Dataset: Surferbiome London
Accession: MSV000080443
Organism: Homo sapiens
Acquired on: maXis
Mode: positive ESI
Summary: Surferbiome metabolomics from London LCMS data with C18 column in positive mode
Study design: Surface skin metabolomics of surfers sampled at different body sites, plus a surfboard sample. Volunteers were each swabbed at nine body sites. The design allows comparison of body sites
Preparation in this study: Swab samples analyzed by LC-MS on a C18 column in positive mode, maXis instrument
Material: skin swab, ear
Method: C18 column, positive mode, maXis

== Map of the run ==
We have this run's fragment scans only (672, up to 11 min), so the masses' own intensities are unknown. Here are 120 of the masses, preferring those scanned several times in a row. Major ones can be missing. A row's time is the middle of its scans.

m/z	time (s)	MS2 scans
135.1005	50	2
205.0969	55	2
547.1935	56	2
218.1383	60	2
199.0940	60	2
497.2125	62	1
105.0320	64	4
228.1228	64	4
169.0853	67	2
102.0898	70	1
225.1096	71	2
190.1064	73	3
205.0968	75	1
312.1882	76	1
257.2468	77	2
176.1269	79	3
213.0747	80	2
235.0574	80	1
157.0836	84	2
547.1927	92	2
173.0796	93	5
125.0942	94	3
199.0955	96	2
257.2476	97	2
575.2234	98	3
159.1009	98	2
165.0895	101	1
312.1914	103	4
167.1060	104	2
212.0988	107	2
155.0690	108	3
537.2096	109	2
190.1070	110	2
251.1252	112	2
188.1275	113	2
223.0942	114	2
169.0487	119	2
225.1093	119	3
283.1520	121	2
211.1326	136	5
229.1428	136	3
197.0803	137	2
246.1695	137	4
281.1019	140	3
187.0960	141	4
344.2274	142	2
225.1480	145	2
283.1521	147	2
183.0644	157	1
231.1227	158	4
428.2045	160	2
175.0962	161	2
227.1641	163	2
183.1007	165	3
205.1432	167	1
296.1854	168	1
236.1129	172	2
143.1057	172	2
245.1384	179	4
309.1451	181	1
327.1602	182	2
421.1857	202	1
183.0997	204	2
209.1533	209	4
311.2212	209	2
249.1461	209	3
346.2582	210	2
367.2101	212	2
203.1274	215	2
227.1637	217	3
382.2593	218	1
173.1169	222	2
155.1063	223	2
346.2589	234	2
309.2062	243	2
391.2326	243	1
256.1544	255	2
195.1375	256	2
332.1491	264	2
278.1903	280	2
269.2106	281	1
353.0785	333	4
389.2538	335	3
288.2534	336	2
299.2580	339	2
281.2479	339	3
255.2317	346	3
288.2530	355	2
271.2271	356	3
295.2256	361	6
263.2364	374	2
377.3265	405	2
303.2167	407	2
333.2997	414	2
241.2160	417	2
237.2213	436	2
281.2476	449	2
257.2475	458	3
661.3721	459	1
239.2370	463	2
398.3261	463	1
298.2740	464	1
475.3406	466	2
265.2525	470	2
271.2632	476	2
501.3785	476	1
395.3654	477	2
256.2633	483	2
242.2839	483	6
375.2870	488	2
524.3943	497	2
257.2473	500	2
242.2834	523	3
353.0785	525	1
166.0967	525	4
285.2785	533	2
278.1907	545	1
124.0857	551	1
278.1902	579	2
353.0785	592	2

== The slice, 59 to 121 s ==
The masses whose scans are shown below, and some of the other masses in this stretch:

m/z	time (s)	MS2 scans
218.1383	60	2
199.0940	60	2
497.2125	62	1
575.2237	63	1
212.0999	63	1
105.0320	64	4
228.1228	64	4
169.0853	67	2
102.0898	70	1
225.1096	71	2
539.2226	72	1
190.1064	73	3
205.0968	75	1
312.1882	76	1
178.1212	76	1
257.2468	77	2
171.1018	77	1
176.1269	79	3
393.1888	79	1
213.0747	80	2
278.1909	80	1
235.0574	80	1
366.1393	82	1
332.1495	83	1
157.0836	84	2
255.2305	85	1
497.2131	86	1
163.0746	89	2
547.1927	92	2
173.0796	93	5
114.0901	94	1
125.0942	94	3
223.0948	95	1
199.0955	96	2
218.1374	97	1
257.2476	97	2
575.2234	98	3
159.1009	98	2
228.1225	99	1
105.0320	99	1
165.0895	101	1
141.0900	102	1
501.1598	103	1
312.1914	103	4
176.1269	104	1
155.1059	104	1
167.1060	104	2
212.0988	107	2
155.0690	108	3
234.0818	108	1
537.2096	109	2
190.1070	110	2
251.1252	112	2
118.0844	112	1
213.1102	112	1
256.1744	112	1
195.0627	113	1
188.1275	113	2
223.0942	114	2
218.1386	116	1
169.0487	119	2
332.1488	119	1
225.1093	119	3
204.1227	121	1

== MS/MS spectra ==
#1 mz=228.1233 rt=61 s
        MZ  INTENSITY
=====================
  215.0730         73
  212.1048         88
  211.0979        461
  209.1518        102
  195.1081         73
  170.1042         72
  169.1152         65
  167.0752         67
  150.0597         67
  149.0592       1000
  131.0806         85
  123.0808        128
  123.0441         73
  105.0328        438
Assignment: Ion formula C11H18NO4+; adduct and structure open.

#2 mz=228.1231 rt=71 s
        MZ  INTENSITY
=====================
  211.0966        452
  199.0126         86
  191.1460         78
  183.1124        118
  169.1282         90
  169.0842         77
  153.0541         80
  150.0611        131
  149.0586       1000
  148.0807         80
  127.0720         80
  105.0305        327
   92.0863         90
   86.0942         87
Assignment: Ion formula C11H18NO4+; adduct and structure open.

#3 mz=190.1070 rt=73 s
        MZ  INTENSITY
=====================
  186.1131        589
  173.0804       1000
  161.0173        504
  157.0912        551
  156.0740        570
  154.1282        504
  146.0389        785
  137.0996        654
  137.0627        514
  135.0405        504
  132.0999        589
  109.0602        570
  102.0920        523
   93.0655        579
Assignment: Precursor loses NH3 to 173.0804. Ion formula probably C8H16NO4+. Some main peaks are unassigned, so the spectrum may be mixed.

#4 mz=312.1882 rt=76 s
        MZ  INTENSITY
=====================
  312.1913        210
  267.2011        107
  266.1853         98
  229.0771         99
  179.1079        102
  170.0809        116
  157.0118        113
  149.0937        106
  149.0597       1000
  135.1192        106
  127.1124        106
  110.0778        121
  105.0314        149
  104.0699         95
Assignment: Small ions: 104.0699 C4H10NO2+.

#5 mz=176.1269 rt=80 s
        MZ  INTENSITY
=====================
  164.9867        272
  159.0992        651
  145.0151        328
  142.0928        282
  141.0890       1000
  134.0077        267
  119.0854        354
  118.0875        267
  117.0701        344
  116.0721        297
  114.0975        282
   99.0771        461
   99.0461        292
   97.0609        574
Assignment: Precursor loses NH3 to 159.0992, H2O + NH3 to 141.0890.

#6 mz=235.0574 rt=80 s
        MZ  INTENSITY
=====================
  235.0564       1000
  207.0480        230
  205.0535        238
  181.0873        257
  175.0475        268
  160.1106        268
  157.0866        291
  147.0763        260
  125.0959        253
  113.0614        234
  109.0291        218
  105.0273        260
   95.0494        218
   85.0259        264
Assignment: Ion formula C10H12NaO5+; adduct and structure open. Another ion of the same compound would help confirm this. Some main peaks are unassigned, so the spectrum may be mixed.

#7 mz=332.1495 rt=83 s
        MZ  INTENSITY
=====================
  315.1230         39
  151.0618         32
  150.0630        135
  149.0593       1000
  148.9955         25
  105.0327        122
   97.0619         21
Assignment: [M+NH4]+ of C18H18O5; probably Diethylene glycol dibenzoate, O=C(OCCOCCOC(=O)c1ccccc1)c1ccccc1 or a near isomer. Likely class: Benzene and substituted derivatives.
Chance of each structure for C18H18O5 [M+NH4]+: 47% Diethylene glycol dibenzoate, O=C(OCCOCCOC(=O)c1ccccc1)c1ccccc1; 53% something else

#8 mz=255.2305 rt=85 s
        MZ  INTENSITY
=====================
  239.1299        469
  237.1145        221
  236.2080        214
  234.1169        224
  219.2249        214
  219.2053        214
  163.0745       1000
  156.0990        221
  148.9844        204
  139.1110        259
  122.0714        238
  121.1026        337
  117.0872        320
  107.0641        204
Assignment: Ion formula probably C16H31O2+. A better scan would help confirm this. Some main peaks are unassigned, so the spectrum may be mixed.

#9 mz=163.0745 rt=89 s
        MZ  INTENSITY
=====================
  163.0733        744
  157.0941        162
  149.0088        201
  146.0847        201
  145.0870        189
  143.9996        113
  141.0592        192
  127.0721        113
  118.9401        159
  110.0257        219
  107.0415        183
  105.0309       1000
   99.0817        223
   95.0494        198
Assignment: Ion formula C10H11O2+; adduct and structure open. A better scan would help confirm this. Some main peaks are unassigned, so the spectrum may be mixed.

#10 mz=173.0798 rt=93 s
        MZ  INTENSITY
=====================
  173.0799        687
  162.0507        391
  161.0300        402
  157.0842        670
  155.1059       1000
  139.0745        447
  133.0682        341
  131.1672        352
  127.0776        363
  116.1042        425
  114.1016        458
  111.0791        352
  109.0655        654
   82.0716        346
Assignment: Ion formula probably C8H13O4+. A better scan would help confirm this. Some main peaks are unassigned, so the spectrum may be mixed.

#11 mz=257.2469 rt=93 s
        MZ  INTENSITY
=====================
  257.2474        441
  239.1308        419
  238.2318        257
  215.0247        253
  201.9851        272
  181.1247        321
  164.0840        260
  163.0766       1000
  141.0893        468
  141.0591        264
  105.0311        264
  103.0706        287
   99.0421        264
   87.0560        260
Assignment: Ion formula probably C16H33O2+. A better scan would help confirm this. Some main peaks are unassigned, so the spectrum may be mixed.

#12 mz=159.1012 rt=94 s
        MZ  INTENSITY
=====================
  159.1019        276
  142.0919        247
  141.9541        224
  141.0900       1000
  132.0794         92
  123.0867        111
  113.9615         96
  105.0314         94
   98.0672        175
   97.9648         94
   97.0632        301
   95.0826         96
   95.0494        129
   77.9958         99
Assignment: Ion formula C8H15O3+; adduct and structure open.

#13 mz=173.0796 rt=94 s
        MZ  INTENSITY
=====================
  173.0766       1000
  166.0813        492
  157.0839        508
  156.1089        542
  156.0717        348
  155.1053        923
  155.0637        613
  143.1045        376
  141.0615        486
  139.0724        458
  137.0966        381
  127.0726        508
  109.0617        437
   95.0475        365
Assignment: Precursor loses CH2O2 to 127.0726.

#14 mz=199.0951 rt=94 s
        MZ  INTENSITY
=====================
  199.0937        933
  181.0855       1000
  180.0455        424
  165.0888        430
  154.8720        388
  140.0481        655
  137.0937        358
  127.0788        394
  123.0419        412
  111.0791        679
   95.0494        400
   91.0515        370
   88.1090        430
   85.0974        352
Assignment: Small ions: 95.0494 C6H7O+.

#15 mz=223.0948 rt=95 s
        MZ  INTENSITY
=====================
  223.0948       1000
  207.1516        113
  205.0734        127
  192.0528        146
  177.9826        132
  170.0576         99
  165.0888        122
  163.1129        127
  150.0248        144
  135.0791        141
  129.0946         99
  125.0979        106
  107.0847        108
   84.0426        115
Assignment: Ion formula probably C10H16NaO4+. A better scan would help confirm this.

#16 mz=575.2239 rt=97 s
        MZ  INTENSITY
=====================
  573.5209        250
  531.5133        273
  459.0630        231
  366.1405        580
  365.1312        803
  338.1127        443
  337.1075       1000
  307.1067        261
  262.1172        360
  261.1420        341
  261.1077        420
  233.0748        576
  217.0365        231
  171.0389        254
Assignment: Ion formula probably C31H36NaO9+. A better scan would help confirm this. Some main peaks are unassigned, so the spectrum may be mixed.

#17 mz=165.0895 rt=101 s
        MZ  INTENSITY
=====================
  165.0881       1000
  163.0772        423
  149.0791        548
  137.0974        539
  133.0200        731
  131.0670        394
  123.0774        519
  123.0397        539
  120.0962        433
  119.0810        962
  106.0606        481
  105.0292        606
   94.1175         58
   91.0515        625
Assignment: Precursor loses C2H2O to 123.0774.

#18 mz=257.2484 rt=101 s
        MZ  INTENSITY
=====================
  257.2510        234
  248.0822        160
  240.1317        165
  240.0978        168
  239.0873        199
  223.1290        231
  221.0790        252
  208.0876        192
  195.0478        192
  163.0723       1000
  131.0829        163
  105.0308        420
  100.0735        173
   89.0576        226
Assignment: Ion formula probably C16H33O2+. A better scan would help confirm this. Some main peaks are unassigned, so the spectrum may be mixed.

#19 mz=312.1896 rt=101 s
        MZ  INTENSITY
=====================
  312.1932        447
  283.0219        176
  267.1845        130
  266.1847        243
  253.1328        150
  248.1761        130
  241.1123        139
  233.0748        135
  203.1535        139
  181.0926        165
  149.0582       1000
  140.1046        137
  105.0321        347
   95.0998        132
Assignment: Not annotated.

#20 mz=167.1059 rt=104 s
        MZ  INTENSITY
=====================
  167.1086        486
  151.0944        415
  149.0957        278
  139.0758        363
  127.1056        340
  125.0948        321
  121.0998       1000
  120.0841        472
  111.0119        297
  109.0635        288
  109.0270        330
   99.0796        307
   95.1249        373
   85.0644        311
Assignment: Precursor loses C2H2O to 125.0948, CH2O2 to 121.0998. Ion formula probably C10H15O2+. A better scan would help confirm this.

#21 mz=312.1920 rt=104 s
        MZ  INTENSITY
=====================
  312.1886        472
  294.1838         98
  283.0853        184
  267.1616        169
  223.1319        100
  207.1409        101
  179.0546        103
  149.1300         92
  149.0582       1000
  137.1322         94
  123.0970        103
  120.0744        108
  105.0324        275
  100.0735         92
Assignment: Ion formula probably C15H26N3O4+.

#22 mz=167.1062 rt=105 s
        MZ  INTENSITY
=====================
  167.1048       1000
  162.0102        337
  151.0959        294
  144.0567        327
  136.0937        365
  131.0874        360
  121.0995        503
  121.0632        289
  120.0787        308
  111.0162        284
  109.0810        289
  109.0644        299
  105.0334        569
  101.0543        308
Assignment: Precursor loses CH2O2 to 121.0995, C2H6O to 121.0632. Ion formula probably C10H15O2+. Some main peaks are unassigned, so the spectrum may be mixed.

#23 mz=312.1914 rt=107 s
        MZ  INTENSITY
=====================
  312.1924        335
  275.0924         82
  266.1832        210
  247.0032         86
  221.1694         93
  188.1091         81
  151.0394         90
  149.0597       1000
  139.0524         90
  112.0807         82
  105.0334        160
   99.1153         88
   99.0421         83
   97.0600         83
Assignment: Precursor loses CH2O2 to 266.1832. Formula candidates: C15H26N3O4+ 0.14.

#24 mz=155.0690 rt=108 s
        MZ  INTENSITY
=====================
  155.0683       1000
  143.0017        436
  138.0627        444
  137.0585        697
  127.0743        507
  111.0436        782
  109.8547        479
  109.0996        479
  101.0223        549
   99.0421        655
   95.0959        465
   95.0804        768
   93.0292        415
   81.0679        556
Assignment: Precursor loses H2O to 137.0585, CO to 127.0743, C2H2O3 to 81.0679. Small ions: 101.0223 C4H5O3+.

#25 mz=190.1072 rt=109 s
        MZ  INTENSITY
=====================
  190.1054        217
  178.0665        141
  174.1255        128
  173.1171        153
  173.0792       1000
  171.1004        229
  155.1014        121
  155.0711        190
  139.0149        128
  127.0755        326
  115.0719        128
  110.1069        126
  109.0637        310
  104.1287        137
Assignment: Precursor loses NH3 to 173.0792. Ion formula probably C8H16NO4+.

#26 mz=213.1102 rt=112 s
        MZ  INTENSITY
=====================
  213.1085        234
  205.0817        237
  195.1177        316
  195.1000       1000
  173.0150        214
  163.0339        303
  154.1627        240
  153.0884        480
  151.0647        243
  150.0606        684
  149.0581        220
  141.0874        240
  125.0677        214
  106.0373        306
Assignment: Precursor loses C2H4O2 to 153.0884.

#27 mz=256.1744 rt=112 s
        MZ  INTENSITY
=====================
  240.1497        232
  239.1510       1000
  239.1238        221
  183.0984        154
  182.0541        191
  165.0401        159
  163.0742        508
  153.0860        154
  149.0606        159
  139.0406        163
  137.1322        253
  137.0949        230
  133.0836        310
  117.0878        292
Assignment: Small ions: 137.1322 C10H17+.

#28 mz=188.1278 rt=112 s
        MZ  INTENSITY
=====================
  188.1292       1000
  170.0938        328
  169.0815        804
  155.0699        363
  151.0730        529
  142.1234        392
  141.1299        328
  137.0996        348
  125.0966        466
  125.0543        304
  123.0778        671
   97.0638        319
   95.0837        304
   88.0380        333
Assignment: Precursor loses C3H9NO2 to 97.0638. Small ions: 125.0966 C8H13O+, 88.0380 C3H6NO2+.

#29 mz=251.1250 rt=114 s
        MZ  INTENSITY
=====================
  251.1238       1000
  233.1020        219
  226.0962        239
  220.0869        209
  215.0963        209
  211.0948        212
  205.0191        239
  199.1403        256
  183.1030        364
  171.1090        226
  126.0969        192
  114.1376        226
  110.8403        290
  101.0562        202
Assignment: Ion formula probably C12H20NaO4+. Another ion of the same compound would help confirm this.

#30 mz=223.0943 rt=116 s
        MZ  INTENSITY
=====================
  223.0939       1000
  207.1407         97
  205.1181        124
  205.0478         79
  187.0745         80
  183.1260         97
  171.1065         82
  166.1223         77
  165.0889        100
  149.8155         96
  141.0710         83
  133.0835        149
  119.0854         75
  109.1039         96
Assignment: Ion formula probably C10H16NaO4+. A better scan would help confirm this.

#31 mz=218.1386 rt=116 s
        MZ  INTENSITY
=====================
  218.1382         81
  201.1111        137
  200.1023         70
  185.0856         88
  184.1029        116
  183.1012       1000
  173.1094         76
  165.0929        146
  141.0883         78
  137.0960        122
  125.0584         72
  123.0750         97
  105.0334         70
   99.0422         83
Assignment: Precursor loses NH3 to 201.1111, H2O + NH3 to 183.1012. Ion C10H20NO4+, likely [M+NH4]+ of C10H16O4; structure open. A better scan would help confirm this.
Chance of each structure for C10H16O4 [M+NH4]+: 6% 6,9-dioxo-decanoic acid, CC(=O)CCC(=O)CCCCC(=O)O; 4% 2-[1-(carboxymethyl)cyclohexyl]acetic acid, O=C(O)CC1(CC(=O)O)CCCCC1; 3% CC12CCC3(C)C(C)(OOC3(C)O1)O2; 87% something else

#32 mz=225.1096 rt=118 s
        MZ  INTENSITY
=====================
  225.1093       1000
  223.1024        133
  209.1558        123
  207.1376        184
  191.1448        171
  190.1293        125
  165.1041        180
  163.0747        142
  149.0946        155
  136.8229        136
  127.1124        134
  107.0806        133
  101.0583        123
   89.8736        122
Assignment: Ion formula probably C10H18NaO4+. This spectrum alone may not be enough to confirm it.

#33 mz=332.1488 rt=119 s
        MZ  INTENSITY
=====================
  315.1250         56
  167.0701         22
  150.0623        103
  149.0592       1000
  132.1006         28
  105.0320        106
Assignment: [M+NH4]+ of C18H18O5; probably Diethylene glycol dibenzoate, O=C(OCCOCCOC(=O)c1ccccc1)c1ccccc1 or a near isomer. Likely class: Benzene and substituted derivatives.
Chance of each structure for C18H18O5 [M+NH4]+: 47% Diethylene glycol dibenzoate, O=C(OCCOCCOC(=O)c1ccccc1)c1ccccc1; 53% something else

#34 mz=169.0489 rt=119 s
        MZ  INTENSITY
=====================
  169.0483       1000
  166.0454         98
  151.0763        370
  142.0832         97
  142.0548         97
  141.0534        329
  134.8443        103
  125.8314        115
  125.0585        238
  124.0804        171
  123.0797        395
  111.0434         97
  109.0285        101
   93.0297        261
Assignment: Precursor loses CO to 141.0534, CO2 to 125.0585. Ion formula C8H9O4+; adduct and structure open. A better scan would help confirm this.

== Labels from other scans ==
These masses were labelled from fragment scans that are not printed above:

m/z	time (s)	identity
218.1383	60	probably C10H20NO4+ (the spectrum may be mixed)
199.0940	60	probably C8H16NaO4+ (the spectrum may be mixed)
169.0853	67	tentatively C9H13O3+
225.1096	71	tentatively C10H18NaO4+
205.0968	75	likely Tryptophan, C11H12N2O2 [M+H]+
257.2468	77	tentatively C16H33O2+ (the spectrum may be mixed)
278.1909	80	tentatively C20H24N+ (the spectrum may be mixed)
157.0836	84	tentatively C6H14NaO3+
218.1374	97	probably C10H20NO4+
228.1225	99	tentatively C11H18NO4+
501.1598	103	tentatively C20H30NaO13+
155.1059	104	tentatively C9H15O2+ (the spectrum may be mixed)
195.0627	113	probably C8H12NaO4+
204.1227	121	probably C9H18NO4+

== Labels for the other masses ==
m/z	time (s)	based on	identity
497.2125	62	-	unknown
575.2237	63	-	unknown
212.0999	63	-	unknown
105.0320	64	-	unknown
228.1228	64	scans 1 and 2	C11H18NO4+
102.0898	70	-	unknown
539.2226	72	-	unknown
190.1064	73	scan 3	tentatively C8H16NO4+ (the spectrum may be mixed)
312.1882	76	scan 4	unknown
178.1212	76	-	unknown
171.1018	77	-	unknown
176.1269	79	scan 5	unknown
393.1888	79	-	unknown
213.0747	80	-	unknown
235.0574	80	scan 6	probably C10H12NaO5+ (the spectrum may be mixed)
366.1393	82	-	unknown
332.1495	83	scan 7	likely Diethylene glycol dibenzoate or an isomer, C18H18O5 [M+NH4]+, usually a lab contaminant
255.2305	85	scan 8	tentatively C16H31O2+ (the spectrum may be mixed)
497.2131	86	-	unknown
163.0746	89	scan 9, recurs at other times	probably C10H11O2+ (the spectrum may be mixed) (perhaps background, or a peak's tail)
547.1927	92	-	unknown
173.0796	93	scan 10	tentatively C8H13O4+ (the spectrum may be mixed)
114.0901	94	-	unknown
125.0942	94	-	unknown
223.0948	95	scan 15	tentatively C10H16NaO4+
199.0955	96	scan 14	unknown
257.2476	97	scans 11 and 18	tentatively C16H33O2+ (the spectrum may be mixed)
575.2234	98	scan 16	tentatively C31H36NaO9+ (the spectrum may be mixed)
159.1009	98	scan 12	C8H15O3+
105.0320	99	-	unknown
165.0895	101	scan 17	unknown
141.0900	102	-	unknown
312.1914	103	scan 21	tentatively C15H26N3O4+
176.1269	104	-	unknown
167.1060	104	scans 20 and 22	tentatively C10H15O2+
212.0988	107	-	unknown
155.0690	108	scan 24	unknown
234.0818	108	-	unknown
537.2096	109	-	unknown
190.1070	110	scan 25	tentatively C8H16NO4+
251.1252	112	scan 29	tentatively C12H20NaO4+
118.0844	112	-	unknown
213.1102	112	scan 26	unknown
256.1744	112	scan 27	unknown
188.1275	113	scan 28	unknown
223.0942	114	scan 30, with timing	probably [M+Na]+ of the molecule that gives 218.1386 (C10H16O4)
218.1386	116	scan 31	probably C10H16O4 [M+NH4]+
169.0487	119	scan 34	probably C8H9O4+
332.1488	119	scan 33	likely Diethylene glycol dibenzoate or an isomer, C18H18O5 [M+NH4]+, usually a lab contaminant
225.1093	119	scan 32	tentatively C10H18NaO4+

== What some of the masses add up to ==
- At 116 s, 2 masses probably come from one molecule, C10H16O4: 218.1386 [M+NH4]+ and 223.0942 [M+Na]+.